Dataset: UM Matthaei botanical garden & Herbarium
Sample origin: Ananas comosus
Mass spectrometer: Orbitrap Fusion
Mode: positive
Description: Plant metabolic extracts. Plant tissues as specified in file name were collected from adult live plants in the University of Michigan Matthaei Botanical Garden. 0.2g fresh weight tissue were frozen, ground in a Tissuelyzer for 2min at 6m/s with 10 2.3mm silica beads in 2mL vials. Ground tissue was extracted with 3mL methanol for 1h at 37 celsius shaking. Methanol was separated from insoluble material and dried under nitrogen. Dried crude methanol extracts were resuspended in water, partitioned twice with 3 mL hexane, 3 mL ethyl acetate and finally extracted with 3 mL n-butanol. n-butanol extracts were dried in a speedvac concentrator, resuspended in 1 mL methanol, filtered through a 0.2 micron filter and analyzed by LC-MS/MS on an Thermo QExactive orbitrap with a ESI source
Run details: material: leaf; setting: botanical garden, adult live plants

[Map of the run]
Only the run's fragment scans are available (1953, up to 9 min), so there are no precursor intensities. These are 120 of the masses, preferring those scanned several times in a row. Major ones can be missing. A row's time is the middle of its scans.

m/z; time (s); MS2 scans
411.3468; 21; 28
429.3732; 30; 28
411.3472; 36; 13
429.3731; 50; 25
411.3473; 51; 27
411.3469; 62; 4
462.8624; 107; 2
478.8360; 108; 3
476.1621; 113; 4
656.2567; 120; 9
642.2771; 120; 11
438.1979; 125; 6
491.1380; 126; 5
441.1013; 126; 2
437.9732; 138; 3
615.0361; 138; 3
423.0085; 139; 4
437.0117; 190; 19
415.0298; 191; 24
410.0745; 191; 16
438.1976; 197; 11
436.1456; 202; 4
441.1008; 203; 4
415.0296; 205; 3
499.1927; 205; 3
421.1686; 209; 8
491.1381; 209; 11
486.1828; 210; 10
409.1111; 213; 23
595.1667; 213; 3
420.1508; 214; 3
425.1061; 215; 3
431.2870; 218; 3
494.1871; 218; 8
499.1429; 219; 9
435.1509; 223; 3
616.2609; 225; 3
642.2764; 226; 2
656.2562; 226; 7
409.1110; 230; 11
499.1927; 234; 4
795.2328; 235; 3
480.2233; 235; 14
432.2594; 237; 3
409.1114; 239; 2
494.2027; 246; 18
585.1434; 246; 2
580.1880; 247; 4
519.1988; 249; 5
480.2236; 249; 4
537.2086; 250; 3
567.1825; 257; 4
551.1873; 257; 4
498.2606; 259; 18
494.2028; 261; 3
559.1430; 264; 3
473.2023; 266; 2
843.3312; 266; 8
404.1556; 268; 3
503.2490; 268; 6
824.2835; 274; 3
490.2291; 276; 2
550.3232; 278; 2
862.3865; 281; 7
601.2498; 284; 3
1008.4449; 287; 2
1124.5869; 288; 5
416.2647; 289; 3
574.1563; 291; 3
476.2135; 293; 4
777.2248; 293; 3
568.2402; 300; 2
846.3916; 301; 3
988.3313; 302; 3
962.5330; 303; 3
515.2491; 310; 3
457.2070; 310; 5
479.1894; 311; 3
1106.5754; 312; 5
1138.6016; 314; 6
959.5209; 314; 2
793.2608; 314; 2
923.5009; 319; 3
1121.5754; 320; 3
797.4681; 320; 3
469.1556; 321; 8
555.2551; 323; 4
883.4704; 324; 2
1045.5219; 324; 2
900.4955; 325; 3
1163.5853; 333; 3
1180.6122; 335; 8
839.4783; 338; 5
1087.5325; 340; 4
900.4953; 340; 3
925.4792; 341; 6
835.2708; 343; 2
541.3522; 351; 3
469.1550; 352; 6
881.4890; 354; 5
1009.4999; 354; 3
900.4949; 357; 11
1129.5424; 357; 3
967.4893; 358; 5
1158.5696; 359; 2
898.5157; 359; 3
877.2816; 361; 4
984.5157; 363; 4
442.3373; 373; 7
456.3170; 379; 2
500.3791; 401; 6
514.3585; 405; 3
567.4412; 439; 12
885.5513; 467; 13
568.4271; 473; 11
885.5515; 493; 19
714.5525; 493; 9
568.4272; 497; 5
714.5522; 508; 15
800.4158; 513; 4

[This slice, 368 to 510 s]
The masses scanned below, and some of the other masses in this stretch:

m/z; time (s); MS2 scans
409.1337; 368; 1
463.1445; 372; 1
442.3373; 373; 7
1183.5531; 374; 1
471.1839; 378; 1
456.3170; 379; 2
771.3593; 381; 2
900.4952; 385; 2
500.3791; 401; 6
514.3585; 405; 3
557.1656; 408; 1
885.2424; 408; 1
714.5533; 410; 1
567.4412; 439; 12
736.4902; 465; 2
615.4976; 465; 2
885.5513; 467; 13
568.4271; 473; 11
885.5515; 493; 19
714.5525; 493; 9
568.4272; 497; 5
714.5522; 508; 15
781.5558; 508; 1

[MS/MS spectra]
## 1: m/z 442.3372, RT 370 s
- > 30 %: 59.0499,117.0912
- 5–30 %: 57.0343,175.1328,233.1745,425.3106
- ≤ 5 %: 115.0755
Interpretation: Likely PPG (7), CC(O)COC(C)COC(C)COC(C)COC(C)COC(C)COC(C)CO (C21H44O8, [M+NH4]+). Confidence 0.86. Class: Organooxygen compounds.
Ranked candidates for C21H44O8 [M+NH4]+:
- PPG (7), CC(O)COC(C)COC(C)COC(C)COC(C)COC(C)COC(C)CO: 86%
- CC(O)COCC(C)OCC(C)OCC(C)OCC(C)OCC(C)OCC(C)O: 3%
- not listed: 11%
Annotated peaks:
- 425.3106 C21H45O8+ (NH3 lost)
- 233.1745 C12H25O4+
- 175.1328 C9H19O3+
- 117.0912 C6H13O2+
- 59.0499 C3H7O+
- 57.0343 C3H5O+

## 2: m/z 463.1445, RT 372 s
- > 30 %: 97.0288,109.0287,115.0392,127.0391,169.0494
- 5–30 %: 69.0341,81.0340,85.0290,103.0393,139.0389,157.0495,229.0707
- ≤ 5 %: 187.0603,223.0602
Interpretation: Composition C19H27O13+; not identified further. Confidence 0.93. Class: Carboxylic acids and derivatives.
Annotated peaks:
- 229.0707 C10H13O6+
- 187.0603 C8H11O5+
- 169.0494 C8H9O4+
- 157.0495 C7H9O4+
- 139.0389 C7H7O3+
- 115.0392 C5H7O3+
- 109.0287 C6H5O2+
- 103.0393 C4H7O3+
- 97.0288 C5H5O2+
- 85.0290 C4H5O2+
- 81.0340 C5H5O+
- 69.0341 C4H5O+

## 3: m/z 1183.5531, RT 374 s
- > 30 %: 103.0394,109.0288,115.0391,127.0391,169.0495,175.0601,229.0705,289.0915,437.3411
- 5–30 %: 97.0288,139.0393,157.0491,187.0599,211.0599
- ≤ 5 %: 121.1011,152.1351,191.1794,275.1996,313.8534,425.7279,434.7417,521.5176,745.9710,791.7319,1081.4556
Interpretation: Likely formula C56H88O25 ([M+Na]+, ion C56H88NaO25+). Confidence 0.92. Class: Prenol lipids. This ion alone may not settle the call.
Annotated peaks:
- 289.0915 C12H17O8+
- 229.0705 C10H13O6+
- 211.0599 C10H11O5+
- 191.1794 C14H23+
- 187.0599 C8H11O5+
- 175.0601 C7H11O5+
- 169.0495 C8H9O4+
- 157.0491 C7H9O4+
- 139.0393 C7H7O3+
- 115.0391 C5H7O3+
- 109.0288 C6H5O2+
- 103.0394 C4H7O3+
- 97.0288 C5H5O2+

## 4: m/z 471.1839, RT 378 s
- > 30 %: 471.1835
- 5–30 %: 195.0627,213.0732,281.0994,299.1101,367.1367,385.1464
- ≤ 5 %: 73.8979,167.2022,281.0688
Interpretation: Likely CC(O)CC(=O)OC(C)CC(=O)OC(C)CC(=O)OC(C)CC(=O)OC(C)CC(=O)O (C20H32O11, [M+Na]+). Confidence 0.78. Class: Carboxylic acids and derivatives.
Ranked candidates for C20H32O11 [M+Na]+:
- CC(O)CC(=O)OC(C)CC(=O)OC(C)CC(=O)OC(C)CC(=O)OC(C)CC(=O)O: 78%
- not listed: 22%
Annotated peaks:
- 471.1835 C20H32NaO11+ precursor
- 385.1464 C16H26NaO9+ (C4H6O2 lost)
- 367.1367 C16H24NaO8+
- 299.1101 C12H20NaO7+
- 281.0994 C12H18NaO6+
- 213.0732 C8H14NaO5+
- 195.0627 C8H12NaO4+

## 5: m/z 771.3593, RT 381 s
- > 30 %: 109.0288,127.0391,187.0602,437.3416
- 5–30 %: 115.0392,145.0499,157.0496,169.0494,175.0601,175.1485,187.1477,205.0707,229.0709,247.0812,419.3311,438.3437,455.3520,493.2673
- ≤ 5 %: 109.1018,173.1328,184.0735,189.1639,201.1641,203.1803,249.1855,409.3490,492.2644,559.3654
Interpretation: Small ions: 115.0392 C5H7O3+, 109.0288 C6H5O2+.

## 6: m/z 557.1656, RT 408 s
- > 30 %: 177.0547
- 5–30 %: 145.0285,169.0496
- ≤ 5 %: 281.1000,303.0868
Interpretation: Composition C28H29O12+; not identified further. Confidence 0.91. Class: Cinnamic acids and derivatives.
Annotated peaks:
- 177.0547 C10H9O3+
- 169.0496 C8H9O4+
- 145.0285 C9H5O2+

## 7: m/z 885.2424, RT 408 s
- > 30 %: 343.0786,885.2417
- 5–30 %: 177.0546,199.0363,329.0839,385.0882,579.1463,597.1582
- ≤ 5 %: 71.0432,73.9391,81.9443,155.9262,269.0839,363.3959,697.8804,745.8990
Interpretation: [M+Na]+ of C40H46O21: COc1cc(C=CC(=O)OCC2OC(COC(C)=O)(OC3OC(COC(C)=O)C(OC(C)=O)C(O)C3OC(C)=O)C(OC(=O)C=Cc3ccc(O)c(OC)c3)C2O)ccc1O, or an isomer much like it. Confidence 0.94. Class: Carboxylic acids and derivatives.
Ranked candidates for C40H46O21 [M+Na]+:
- COc1cc(C=CC(=O)OCC2OC(COC(C)=O)(OC3OC(COC(C)=O)C(OC(C)=O)C(O)C3OC(C)=O)C(OC(=O)C=Cc3ccc(O)c(OC)c3)C2O)ccc1O: 17%
- COc1cc(C=CC(=O)OCC2OC(COC(C)=O)(OC3OC(COC(C)=O)C(O)C(OC(C)=O)C3OC(C)=O)C(OC(=O)C=Cc3ccc(O)c(OC)c3)C2O)ccc1O: 10%
- COc1cc(C=CC(=O)OCC2OC(COC(C)=O)(OC3OC(COC(C)=O)C(OC(C)=O)C(OC(C)=O)C3O)C(OC(=O)C=Cc3ccc(O)c(OC)c3)C2O)ccc1O: 6%
- COc1cc(C=CC(=O)OCC2OC(CO)(OC3OC(COC(C)=O)C(OC(C)=O)C(O)C3OC(C)=O)C(OC(=O)C=Cc3ccc(OC(C)=O)c(OC)c3)C2O)ccc1O (in silico): 4%
- not listed: 63%
Annotated peaks:
- 885.2417 C40H46NaO21+ precursor
- 579.1463 C28H28NaO12+
- 343.0786 C16H16NaO7+
- 329.0839 C12H18NaO9+
- 199.0363 C10H8NaO3+
- 177.0546 C10H9O3+

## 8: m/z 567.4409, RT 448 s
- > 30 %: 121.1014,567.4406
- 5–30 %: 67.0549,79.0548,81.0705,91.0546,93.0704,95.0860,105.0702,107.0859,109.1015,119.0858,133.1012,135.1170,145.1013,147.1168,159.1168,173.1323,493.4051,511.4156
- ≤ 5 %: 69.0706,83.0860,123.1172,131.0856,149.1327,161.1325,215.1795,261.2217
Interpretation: Composition C37H59O4+; not identified further. Confidence 0.99.
Annotated peaks:
- 567.4406 C37H59O4+ precursor
- 511.4156 C34H55O3+ (C3H4O lost)
- 493.4051 C34H53O2+ (C3H6O2 lost)
- 261.2217 C18H29O+
- 215.1795 C16H23+
- 173.1323 C13H17+
- 161.1325 C12H17+
- 159.1168 C12H15+
- 149.1327 C11H17+
- 147.1168 C11H15+
- 145.1013 C11H13+
- 135.1170 C10H15+
- 133.1012 C10H13+
- 131.0856 C10H11+
- 123.1172 C9H15+
- 121.1014 C9H13+
- 119.0858 C9H11+
- 109.1015 C8H13+
- 107.0859 C8H11+
- 105.0702 C8H9+
- 95.0860 C7H11+
- 93.0704 C7H9+
- 91.0546 C7H7+
- 83.0860 C6H11+
- 81.0705 C6H9+
- 79.0548 C6H7+
- 69.0706 C5H9+
- 67.0549 C5H7+

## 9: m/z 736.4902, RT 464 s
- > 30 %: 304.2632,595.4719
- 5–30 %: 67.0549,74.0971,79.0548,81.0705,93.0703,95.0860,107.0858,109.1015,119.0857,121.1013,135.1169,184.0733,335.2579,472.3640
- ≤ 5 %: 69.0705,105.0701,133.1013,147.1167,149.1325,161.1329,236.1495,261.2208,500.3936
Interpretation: Composition C41H71NO8P+; not identified further. Confidence 0.95. Class: Glycerophospholipids.
Annotated peaks:
- 595.4719 C39H63O4+
- 335.2579 C21H35O3+
- 304.2632 C20H34NO+
- 261.2208 C18H29O+
- 184.0733 C5H15NO4P+
- 135.1169 C10H15+
- 133.1013 C10H13+
- 121.1013 C9H13+
- 119.0857 C9H11+
- 109.1015 C8H13+
- 107.0858 C8H11+
- 95.0860 C7H11+
- 93.0703 C7H9+
- 81.0705 C6H9+
- 79.0548 C6H7+
- 74.0971 C4H12N+
- 67.0549 C5H7+

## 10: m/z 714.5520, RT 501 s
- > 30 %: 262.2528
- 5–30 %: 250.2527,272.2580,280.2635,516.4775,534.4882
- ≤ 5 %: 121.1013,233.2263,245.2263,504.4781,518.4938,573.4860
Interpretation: A weak lead: HexCer 34:2;O3, C40H75NO9, [M+H]+. Confidence 0.63.
Annotated peaks:
- 534.4882 C34H64NO3+
- 518.4938 C34H64NO2+
- 516.4775 C34H62NO2+
- 280.2635 C18H34NO+
- 272.2580 C16H34NO2+
- 262.2528 C18H32N+
- 250.2527 C17H32N+
- 245.2263 C18H29+
- 233.2263 C17H29+

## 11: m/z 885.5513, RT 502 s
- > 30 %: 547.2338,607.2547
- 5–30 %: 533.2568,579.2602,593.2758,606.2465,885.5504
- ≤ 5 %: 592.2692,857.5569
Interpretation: Tentatively Pheophytin-b, C=Cc1c(C)c2cc3nc(c4c5[nH]c(cc6nc(cc1[nH]2)C(C=O)=C6CC)c(C)c5C(=O)C4C(=O)OC)C(CCC(=O)OCC=C(C)CCCC(C)CCCC(C)CCCC(C)C)C3C or a related isomer (C55H72N4O6, [M+H]+). Confidence 0.66. Class: Tetrapyrroles and derivatives.
Annotated peaks:
- 885.5504 C55H73N4O6+ precursor
- 857.5569 C54H73N4O5+ (CO lost)
- 607.2547 C35H35N4O6+
- 606.2465 C35H34N4O6+•
- 593.2758 C35H37N4O5+
- 579.2602 C34H35N4O5+
- 547.2338 C33H31N4O4+
- 533.2568 C33H33N4O3+

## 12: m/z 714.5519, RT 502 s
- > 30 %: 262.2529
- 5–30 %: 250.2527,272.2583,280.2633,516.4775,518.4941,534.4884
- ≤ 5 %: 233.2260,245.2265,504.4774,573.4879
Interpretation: A weak lead: HexCer 34:2;O3, C40H75NO9, [M+H]+. Confidence 0.63.
Annotated peaks:
- 573.4879 C37H65O4+
- 534.4884 C34H64NO3+
- 518.4941 C34H64NO2+
- 516.4775 C34H62NO2+
- 504.4774 C33H62NO2+
- 280.2633 C18H34NO+
- 272.2583 C16H34NO2+
- 262.2529 C18H32N+
- 250.2527 C17H32N+
- 245.2265 C18H29+
- 233.2260 C17H29+

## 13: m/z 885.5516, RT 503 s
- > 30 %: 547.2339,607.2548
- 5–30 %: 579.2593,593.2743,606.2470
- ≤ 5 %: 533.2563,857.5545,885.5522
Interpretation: Tentatively Pheophytin-b, C=Cc1c(C)c2cc3nc(c4c5[nH]c(cc6nc(cc1[nH]2)C(C=O)=C6CC)c(C)c5C(=O)C4C(=O)OC)C(CCC(=O)OCC=C(C)CCCC(C)CCCC(C)CCCC(C)C)C3C or a related isomer (C55H72N4O6, [M+H]+). Confidence 0.66. Class: Tetrapyrroles and derivatives.
Annotated peaks:
- 885.5522 C55H73N4O6+ precursor
- 857.5545 C54H73N4O5+ (CO lost)
- 607.2548 C35H35N4O6+
- 606.2470 C35H34N4O6+•
- 593.2743 C35H37N4O5+
- 579.2593 C34H35N4O5+
- 547.2339 C33H31N4O4+
- 533.2563 C33H33N4O3+

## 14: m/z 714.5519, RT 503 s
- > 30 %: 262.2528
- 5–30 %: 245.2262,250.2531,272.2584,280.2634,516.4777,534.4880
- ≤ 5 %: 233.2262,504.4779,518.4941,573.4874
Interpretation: A weak lead: HexCer 34:2;O3, C40H75NO9, [M+H]+. Confidence 0.63.
Annotated peaks:
- 573.4874 C37H65O4+
- 534.4880 C34H64NO3+
- 516.4777 C34H62NO2+
- 504.4779 C33H62NO2+
- 280.2634 C18H34NO+
- 272.2584 C16H34NO2+
- 262.2528 C18H32N+
- 250.2531 C17H32N+
- 245.2262 C18H29+
- 233.2262 C17H29+

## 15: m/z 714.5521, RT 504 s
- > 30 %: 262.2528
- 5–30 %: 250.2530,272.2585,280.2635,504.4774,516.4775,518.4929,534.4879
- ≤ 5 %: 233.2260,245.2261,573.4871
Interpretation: A weak lead: HexCer 34:2;O3, C40H75NO9, [M+H]+. Confidence 0.63.
Annotated peaks:
- 573.4871 C37H65O4+
- 534.4879 C34H64NO3+
- 518.4929 C34H64NO2+
- 516.4775 C34H62NO2+
- 504.4774 C33H62NO2+
- 280.2635 C18H34NO+
- 272.2585 C16H34NO2+
- 262.2528 C18H32N+
- 250.2530 C17H32N+
- 245.2261 C18H29+
- 233.2260 C17H29+

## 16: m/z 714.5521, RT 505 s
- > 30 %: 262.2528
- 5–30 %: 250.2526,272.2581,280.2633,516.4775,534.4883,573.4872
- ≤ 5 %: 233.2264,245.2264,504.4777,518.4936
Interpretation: A weak lead: HexCer 34:2;O3, C40H75NO9, [M+H]+. Confidence 0.63.
Annotated peaks:
- 573.4872 C37H65O4+
- 534.4883 C34H64NO3+
- 518.4936 C34H64NO2+
- 516.4775 C34H62NO2+
- 280.2633 C18H34NO+
- 272.2581 C16H34NO2+
- 262.2528 C18H32N+
- 250.2526 C17H32N+
- 245.2264 C18H29+
- 233.2264 C17H29+

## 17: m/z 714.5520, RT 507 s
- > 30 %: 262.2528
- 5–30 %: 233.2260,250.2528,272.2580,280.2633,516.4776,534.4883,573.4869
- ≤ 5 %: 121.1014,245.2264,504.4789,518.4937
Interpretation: A weak lead: HexCer 34:2;O3, C40H75NO9, [M+H]+. Confidence 0.63.
Annotated peaks:
- 573.4869 C37H65O4+
- 534.4883 C34H64NO3+
- 518.4937 C34H64NO2+
- 516.4776 C34H62NO2+
- 504.4789 C33H62NO2+
- 280.2633 C18H34NO+
- 272.2580 C16H34NO2+
- 262.2528 C18H32N+
- 250.2528 C17H32N+
- 233.2260 C17H29+

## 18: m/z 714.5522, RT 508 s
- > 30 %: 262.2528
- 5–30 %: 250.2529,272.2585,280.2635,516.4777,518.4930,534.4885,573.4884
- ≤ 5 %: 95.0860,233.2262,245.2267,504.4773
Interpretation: A weak lead: HexCer 34:2;O3, C40H75NO9, [M+H]+. Confidence 0.63.
Annotated peaks:
- 573.4884 C37H65O4+
- 534.4885 C34H64NO3+
- 518.4930 C34H64NO2+
- 516.4777 C34H62NO2+
- 280.2635 C18H34NO+
- 272.2585 C16H34NO2+
- 262.2528 C18H32N+
- 250.2529 C17H32N+
- 245.2267 C18H29+
- 233.2262 C17H29+

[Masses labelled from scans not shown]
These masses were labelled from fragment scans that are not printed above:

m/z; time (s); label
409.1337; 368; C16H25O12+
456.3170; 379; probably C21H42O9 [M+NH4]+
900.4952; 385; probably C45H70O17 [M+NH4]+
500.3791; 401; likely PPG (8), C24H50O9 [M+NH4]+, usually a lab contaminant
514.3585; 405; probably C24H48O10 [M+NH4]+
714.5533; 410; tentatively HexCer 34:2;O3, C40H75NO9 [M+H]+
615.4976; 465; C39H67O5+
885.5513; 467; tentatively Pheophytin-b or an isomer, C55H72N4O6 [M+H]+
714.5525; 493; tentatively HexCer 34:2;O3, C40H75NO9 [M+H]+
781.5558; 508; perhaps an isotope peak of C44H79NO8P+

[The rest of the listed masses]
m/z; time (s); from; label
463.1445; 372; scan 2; C19H27O13+
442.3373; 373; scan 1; likely PPG (7), C21H44O8 [M+NH4]+, usually a lab contaminant
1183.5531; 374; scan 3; probably C56H88O25 [M+Na]+
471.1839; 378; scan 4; likely CC(O)CC(=O)OC(C)CC(=O)OC(C)CC(=O)OC(C)CC(=O)OC(C)CC(=O)O, C20H32O11 [M+Na]+
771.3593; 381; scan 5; unlabelled
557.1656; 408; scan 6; C28H29O12+
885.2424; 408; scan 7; COc1cc(C=CC(=O)OCC2OC(COC(C)=O)(OC3OC(COC(C)=O)C(OC(C)=O)C(O)C3OC(C)=O)C(OC(=O)C=Cc3ccc(O)c(OC)c3)C2O)ccc1O or an isomer, C40H46O21 [M+Na]+
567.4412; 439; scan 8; C37H59O4+
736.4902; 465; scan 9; C41H71NO8P+
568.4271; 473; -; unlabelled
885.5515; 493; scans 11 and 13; tentatively Pheophytin-b or an isomer, C55H72N4O6 [M+H]+
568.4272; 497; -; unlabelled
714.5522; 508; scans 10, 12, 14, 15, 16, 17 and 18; tentatively HexCer 34:2;O3, C40H75NO9 [M+H]+